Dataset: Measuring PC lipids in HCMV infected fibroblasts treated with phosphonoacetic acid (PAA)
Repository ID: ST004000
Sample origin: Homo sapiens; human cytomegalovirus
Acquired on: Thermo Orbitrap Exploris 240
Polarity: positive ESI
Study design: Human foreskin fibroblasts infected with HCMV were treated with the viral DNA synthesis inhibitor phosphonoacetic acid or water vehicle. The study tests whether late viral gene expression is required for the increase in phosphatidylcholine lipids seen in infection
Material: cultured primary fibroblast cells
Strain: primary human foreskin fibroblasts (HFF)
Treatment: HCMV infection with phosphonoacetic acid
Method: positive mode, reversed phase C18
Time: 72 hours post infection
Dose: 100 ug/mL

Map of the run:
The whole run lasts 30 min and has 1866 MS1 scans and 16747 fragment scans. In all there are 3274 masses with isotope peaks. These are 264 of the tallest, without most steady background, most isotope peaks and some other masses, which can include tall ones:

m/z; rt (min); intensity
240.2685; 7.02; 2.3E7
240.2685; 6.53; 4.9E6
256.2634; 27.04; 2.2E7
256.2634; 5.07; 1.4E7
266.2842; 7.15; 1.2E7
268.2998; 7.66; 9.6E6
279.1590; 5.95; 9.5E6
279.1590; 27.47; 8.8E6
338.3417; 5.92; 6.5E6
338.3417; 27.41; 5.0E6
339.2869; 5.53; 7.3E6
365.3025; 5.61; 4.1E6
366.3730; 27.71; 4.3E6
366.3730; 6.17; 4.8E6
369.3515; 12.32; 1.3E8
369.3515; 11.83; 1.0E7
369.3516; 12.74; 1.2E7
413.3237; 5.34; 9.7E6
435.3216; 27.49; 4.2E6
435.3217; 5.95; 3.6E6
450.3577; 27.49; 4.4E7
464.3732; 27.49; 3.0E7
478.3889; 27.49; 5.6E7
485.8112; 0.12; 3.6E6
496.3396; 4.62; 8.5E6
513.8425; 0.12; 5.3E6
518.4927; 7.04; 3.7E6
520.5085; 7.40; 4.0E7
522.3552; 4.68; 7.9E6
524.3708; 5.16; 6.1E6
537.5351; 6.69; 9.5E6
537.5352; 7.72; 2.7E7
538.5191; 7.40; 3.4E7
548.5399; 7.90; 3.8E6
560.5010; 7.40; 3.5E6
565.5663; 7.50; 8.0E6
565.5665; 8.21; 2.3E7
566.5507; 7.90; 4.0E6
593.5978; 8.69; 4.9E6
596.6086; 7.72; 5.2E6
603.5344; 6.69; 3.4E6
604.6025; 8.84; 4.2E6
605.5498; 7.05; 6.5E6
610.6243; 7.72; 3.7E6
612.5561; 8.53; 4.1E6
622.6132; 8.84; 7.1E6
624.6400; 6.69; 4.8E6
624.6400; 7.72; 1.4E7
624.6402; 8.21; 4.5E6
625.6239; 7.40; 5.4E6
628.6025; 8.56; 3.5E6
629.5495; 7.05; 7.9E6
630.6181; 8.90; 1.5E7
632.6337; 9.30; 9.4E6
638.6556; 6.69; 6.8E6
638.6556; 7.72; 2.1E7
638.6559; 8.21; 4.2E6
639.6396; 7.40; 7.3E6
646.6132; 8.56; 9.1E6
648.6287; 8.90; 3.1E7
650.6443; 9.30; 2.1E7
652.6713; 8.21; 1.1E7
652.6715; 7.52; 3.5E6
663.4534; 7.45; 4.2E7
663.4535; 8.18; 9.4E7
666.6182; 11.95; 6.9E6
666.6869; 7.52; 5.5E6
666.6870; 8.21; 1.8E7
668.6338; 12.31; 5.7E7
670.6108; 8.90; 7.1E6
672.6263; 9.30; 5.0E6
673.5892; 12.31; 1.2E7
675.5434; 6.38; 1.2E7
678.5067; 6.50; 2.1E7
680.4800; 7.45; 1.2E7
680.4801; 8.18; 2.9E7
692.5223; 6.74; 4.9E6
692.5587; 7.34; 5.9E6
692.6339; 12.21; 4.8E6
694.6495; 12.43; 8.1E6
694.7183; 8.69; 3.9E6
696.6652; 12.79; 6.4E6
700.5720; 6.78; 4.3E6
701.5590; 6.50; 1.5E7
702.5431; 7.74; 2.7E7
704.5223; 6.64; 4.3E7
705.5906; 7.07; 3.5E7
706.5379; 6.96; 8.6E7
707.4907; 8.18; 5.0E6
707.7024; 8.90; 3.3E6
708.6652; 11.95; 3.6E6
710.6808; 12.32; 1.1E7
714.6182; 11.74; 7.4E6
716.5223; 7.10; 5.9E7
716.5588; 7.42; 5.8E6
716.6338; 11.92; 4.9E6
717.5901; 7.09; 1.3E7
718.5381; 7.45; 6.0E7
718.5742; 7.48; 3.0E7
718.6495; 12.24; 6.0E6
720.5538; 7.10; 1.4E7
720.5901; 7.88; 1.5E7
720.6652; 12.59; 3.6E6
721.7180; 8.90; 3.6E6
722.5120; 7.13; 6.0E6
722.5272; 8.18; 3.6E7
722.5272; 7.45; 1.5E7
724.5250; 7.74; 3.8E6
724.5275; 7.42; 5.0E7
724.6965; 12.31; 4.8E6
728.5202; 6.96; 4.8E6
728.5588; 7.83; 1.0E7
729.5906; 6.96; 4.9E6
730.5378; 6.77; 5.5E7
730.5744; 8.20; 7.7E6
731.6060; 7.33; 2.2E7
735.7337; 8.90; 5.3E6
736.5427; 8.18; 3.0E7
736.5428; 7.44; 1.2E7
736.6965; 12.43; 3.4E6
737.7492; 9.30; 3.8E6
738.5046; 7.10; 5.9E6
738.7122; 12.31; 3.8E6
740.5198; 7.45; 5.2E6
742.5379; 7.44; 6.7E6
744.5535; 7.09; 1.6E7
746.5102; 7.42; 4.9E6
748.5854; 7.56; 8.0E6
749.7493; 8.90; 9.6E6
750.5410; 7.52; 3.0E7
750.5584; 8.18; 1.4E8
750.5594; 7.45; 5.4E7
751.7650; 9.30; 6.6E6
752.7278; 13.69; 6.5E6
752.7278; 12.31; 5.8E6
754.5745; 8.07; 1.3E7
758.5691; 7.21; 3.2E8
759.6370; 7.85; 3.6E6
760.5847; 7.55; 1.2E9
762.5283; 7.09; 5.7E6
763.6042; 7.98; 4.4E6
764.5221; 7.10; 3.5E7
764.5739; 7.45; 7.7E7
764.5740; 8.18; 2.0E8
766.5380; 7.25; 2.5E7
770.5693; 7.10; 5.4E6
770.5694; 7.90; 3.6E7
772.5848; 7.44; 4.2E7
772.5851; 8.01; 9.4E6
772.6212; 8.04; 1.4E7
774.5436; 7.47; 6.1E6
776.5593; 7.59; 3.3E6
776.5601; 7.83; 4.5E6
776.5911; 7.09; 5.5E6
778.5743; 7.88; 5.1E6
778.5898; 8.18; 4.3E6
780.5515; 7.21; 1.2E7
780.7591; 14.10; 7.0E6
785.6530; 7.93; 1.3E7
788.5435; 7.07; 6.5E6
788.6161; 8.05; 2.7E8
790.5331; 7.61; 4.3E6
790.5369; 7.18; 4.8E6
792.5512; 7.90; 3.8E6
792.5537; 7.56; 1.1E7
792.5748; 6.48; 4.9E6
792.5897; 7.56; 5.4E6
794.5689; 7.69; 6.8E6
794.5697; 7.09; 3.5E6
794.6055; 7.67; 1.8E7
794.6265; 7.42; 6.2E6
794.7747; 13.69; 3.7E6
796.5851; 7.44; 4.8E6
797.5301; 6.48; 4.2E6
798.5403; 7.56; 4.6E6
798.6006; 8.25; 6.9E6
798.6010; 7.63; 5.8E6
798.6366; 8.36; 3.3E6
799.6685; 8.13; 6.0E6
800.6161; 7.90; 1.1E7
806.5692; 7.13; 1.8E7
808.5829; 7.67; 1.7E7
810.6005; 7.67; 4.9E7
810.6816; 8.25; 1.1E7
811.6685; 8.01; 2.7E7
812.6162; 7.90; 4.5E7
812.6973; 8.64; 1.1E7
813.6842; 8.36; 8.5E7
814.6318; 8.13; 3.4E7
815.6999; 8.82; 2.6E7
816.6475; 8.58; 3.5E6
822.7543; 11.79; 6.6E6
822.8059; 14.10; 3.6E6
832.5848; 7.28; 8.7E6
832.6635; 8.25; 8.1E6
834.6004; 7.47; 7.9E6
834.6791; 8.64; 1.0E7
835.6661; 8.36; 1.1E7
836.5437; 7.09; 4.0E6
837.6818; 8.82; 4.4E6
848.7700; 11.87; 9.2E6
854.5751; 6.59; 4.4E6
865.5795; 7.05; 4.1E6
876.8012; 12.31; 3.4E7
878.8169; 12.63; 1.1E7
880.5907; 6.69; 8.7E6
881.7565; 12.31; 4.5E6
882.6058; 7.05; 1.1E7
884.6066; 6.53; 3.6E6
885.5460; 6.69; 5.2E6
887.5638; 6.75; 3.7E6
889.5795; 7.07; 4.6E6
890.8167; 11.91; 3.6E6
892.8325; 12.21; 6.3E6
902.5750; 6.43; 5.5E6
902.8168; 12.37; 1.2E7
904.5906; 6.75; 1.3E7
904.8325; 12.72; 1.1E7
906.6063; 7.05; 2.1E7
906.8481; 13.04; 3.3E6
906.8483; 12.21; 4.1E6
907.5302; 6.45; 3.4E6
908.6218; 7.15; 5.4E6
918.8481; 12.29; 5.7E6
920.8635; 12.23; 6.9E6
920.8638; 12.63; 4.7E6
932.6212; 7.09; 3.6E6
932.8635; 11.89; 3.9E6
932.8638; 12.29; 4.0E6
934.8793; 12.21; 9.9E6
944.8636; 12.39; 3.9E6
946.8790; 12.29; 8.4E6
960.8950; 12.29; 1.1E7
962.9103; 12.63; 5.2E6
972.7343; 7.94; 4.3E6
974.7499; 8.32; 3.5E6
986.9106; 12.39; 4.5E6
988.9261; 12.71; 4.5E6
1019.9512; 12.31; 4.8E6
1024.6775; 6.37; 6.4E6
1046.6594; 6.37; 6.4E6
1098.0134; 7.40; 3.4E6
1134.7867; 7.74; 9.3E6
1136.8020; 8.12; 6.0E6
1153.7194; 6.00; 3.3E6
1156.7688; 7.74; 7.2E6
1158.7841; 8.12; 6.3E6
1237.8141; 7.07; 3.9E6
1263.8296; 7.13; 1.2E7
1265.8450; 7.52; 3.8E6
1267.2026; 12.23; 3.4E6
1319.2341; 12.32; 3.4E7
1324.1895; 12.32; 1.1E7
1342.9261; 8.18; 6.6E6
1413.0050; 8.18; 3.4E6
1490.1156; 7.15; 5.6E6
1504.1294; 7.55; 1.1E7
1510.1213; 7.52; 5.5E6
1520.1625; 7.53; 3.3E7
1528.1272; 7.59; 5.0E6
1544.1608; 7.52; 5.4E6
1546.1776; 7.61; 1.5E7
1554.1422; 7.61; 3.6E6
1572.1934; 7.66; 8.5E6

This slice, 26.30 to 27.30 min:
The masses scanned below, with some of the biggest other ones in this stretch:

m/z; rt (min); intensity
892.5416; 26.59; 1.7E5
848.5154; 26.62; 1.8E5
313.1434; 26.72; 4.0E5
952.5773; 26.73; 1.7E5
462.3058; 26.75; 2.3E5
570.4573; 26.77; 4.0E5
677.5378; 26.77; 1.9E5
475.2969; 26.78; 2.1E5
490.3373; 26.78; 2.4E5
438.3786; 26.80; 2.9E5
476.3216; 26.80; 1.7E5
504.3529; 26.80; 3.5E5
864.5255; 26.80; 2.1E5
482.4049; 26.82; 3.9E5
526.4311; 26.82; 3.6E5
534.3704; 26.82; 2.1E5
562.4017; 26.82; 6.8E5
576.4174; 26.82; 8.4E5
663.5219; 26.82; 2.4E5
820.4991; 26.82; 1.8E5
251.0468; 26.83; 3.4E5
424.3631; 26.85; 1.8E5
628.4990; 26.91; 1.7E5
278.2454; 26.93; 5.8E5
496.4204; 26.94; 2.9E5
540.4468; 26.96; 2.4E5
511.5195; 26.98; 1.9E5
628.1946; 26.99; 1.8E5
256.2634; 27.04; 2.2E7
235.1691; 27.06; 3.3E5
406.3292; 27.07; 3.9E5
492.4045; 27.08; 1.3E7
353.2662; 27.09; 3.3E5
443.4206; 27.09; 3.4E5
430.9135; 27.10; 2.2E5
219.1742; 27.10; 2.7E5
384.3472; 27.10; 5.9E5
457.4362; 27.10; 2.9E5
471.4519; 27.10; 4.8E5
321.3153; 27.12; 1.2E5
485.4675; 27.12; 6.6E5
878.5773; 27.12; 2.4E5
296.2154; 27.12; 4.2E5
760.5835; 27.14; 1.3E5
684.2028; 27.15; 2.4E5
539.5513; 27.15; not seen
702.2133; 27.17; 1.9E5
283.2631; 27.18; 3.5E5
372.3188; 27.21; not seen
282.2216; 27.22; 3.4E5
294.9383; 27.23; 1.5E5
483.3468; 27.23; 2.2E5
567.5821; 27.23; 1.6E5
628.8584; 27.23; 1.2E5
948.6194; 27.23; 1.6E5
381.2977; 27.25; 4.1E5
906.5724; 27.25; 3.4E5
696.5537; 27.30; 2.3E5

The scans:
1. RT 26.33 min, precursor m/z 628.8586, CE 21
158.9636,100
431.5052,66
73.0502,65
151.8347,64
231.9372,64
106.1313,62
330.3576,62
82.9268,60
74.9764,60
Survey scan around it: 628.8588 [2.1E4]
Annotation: Reads as inorganic or metal-containing ion.

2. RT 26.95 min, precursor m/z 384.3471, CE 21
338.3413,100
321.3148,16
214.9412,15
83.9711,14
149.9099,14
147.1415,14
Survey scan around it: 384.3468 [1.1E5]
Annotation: Ion formula C23H46NO3+; adduct and structure open.
Fragment ions:
  338.3413 C22H44NO+ loss of CH2O2
  321.3148 C22H41O+ loss of CH5NO2

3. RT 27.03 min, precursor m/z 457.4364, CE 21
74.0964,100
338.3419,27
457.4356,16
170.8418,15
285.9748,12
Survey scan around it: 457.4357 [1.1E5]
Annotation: Ion formula probably C27H57N2O3+. This scan alone may not settle the call.
Fragment ions:
  457.4356 C27H57N2O3+ precursor
  338.3419 C22H44NO+ loss of C5H13NO2
  74.0964 C4H12N+

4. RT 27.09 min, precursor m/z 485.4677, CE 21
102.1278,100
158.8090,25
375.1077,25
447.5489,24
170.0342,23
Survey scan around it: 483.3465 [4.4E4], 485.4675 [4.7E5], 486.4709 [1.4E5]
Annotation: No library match. Candidate ion formulas, none certain: C29H61N2O3+ 0.16.

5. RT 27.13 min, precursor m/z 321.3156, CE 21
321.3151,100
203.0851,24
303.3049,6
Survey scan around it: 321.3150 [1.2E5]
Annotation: Appears at about the same time as scan 2, which has this ion among its fragments, so it may be a piece broken off in the ion source. Without that clue: Ion formula probably C22H41O+. This ion alone may not settle the call.

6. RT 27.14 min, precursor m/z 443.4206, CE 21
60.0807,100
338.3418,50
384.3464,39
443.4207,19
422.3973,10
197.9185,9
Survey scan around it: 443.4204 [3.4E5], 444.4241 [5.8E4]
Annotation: Ion formula C26H55N2O3+; adduct and structure open.
Fragment ions:
  443.4207 C26H55N2O3+ precursor
  384.3464 C23H46NO3+ loss of C3H9N
  338.3418 C22H44NO+ loss of C4H11NO2
  60.0807 C3H10N+

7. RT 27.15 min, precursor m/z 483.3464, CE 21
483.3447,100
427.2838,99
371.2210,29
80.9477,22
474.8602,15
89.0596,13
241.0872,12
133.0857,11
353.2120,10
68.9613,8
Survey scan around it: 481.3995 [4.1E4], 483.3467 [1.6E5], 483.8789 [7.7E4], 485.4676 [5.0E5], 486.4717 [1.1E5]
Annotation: Ion formula probably C31H47O4+.
Fragment ions:
  483.3447 C31H47O4+ precursor
  427.2838 C27H39O4+ loss of C4H8
  371.2210 C23H31O4+ loss of C8H16
  353.2120 C23H29O3+ loss of C8H18O

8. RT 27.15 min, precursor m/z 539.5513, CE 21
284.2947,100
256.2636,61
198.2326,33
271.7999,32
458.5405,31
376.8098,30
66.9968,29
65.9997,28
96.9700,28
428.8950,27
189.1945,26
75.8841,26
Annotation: Ion formula probably C34H71N2O2+. This scan alone may not settle the call.

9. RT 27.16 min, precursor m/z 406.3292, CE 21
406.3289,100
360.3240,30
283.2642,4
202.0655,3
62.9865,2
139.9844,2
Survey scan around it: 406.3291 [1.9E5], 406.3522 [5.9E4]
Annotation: Ion formula probably C23H45NNaO3+.
Fragment ions:
  406.3289 C23H45NNaO3+ precursor
  360.3240 C22H43NNaO+ loss of CH2O2
Chance of each structure for C23H45NO3 [M+Na]+:
  10% Serinolamide A, CCCCCCCCCCCCCC=CCCC(=O)N(C)C(CO)COC
  90% not listed

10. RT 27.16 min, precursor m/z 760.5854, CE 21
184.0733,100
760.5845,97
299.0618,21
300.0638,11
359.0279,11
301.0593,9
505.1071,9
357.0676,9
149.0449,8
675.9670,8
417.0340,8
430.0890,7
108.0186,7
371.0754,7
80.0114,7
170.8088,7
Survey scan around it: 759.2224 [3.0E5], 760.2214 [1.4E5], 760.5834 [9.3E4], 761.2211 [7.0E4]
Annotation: Ion C42H83NO8P+, likely [M+H]+ of C42H82NO8P; structure open. The spectrum may be mixed.
Fragment ions:
  760.5845 C42H83NO8P+ precursor
  184.0733 C5H15NO4P+
  149.0449 C5H9O5+

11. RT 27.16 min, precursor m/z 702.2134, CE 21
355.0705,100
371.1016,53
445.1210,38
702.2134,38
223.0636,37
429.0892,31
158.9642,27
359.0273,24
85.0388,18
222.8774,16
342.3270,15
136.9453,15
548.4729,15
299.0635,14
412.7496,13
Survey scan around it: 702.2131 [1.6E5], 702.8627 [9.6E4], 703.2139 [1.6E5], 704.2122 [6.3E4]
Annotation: Reads as siloxane background ion.

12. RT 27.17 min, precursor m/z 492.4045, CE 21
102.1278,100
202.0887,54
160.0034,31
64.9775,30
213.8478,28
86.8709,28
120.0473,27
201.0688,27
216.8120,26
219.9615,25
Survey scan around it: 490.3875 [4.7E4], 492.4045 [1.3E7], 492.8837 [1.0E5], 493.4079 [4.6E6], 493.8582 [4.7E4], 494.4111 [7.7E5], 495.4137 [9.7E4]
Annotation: Ion formula probably C30H54NO4+. This scan alone may not settle the call. Some main peaks are unassigned, so the spectrum may be mixed.

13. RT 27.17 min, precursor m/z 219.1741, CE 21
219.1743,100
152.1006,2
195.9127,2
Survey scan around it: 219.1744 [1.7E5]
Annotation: Ion formula probably C15H23O+. This scan alone may not settle the call.

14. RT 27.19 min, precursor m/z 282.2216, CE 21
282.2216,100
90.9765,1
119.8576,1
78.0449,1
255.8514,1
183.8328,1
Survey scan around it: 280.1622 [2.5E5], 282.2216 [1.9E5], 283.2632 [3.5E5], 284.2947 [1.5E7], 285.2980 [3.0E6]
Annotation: Ion formula probably C20H28N+.

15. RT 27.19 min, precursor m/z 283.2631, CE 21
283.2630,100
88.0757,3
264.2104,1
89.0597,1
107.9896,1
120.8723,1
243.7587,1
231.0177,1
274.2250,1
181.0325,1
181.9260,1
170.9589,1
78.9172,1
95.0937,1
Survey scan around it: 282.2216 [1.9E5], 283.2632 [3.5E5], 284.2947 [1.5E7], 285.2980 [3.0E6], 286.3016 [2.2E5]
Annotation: Ion formula probably C18H35O2+. This scan alone may not settle the call.

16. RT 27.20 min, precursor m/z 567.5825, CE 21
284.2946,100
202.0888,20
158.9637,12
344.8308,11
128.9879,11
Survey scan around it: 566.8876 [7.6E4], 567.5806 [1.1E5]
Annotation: Ion formula probably C36H75N2O2+.
Fragment ions:
  284.2946 C18H38NO+

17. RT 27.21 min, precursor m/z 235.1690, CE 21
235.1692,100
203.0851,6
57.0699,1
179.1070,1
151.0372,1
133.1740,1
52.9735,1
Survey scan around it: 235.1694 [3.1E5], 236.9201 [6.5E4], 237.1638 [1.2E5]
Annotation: Ion formula probably C15H23O2+.

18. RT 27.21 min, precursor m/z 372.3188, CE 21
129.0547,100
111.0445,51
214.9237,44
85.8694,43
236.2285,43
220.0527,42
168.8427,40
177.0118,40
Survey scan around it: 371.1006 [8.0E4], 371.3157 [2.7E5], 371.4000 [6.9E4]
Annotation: Ion formula C22H43O4+; adduct and structure open. What was isolated is the M+1 isotope of that ion.

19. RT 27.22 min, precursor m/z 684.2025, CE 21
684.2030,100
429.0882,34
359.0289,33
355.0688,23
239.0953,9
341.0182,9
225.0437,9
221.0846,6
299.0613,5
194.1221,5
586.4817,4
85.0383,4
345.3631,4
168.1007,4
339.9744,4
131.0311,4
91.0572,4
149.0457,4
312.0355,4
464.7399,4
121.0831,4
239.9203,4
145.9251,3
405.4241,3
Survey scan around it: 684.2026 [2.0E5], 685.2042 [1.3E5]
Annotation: Reads as siloxane background ion.

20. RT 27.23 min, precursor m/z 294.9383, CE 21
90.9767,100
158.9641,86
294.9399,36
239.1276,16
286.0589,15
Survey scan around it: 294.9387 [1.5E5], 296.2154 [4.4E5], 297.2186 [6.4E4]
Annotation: Reads as salt cluster ion.

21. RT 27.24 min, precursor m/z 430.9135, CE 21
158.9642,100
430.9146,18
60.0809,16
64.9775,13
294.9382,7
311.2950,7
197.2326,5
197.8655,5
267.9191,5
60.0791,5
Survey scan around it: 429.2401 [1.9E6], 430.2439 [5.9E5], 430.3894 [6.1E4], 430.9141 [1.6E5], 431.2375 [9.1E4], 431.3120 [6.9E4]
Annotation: Reads as salt cluster ion. This scan alone may not settle the call. The spectrum may be mixed.

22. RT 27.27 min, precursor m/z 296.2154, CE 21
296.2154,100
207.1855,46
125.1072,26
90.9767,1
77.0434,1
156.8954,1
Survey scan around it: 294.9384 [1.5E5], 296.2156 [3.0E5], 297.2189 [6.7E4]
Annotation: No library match. Candidate ion formulas, none certain: C16H30N3S+ 0.71. If right, neutral C16H29N3S, [M+H]+. Assuming C16H30N3S+: fragments: 207.1855 C13H23N2+, 125.1072 C7H13N2+.

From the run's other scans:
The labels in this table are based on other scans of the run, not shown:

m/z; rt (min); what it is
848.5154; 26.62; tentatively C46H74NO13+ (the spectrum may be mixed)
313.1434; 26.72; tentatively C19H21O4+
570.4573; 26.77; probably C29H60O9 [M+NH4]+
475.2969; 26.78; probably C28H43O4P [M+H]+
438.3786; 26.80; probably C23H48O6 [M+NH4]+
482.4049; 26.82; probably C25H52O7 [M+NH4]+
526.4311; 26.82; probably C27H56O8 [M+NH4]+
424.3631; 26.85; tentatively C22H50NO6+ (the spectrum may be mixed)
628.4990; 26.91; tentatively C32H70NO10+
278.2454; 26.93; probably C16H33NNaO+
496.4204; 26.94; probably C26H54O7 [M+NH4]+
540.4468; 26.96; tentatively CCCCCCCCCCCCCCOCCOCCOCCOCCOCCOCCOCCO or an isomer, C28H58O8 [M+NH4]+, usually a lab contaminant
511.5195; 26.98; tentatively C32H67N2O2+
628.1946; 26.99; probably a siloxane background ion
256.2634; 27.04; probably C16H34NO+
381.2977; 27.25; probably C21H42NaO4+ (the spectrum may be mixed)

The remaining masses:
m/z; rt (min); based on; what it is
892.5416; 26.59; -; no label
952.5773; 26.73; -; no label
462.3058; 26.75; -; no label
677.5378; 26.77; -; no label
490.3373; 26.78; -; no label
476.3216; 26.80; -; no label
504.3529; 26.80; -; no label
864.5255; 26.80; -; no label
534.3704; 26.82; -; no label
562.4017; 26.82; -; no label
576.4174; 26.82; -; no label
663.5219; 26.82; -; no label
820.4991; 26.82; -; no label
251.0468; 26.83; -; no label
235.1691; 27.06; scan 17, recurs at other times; tentatively C15H23O2+ (perhaps background, or a peak's tail)
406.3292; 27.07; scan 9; tentatively C23H45NNaO3+
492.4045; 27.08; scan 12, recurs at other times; tentatively C30H54NO4+ (the spectrum may be mixed) (perhaps background, or a peak's tail)
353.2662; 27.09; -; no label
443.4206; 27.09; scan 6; C26H55N2O3+
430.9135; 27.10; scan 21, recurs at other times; probably a salt cluster ion (perhaps background, or a peak's tail)
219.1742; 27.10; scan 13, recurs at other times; tentatively C15H23O+ (perhaps background, or a peak's tail)
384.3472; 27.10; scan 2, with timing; C23H46NO3+, probably an in-source fragment of the molecule that gives 443.4206 (C26H55N2O3+)
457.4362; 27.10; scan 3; tentatively C27H57N2O3+
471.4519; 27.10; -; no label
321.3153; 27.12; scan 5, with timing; C22H41O+, probably an in-source fragment of the molecule that gives 384.3472 (C23H46NO3+)
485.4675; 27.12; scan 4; no label
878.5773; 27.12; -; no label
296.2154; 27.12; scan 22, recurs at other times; no label (perhaps background, or a peak's tail)
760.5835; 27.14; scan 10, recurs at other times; probably C42H82NO8P [M+H]+ (the spectrum may be mixed) (perhaps background, or a peak's tail)
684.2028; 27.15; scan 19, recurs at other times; probably a siloxane background ion (perhaps background, or a peak's tail)
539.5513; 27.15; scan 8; tentatively C34H71N2O2+ (not in the survey scan, so doubtful)
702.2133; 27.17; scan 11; probably a siloxane background ion
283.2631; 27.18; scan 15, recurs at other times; tentatively C18H35O2+ (perhaps background, or a peak's tail)
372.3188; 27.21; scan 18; perhaps an isotope peak of C22H43O4+ (not in the survey scan, so doubtful)
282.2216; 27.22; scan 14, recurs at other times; tentatively C20H28N+ (perhaps background, or a peak's tail)
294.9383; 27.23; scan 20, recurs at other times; probably a salt cluster ion (perhaps background, or a peak's tail)
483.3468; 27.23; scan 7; tentatively C31H47O4+
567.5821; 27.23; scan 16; tentatively C36H75N2O2+
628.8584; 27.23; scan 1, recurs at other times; probably an inorganic or metal-containing ion (perhaps background, or a peak's tail)
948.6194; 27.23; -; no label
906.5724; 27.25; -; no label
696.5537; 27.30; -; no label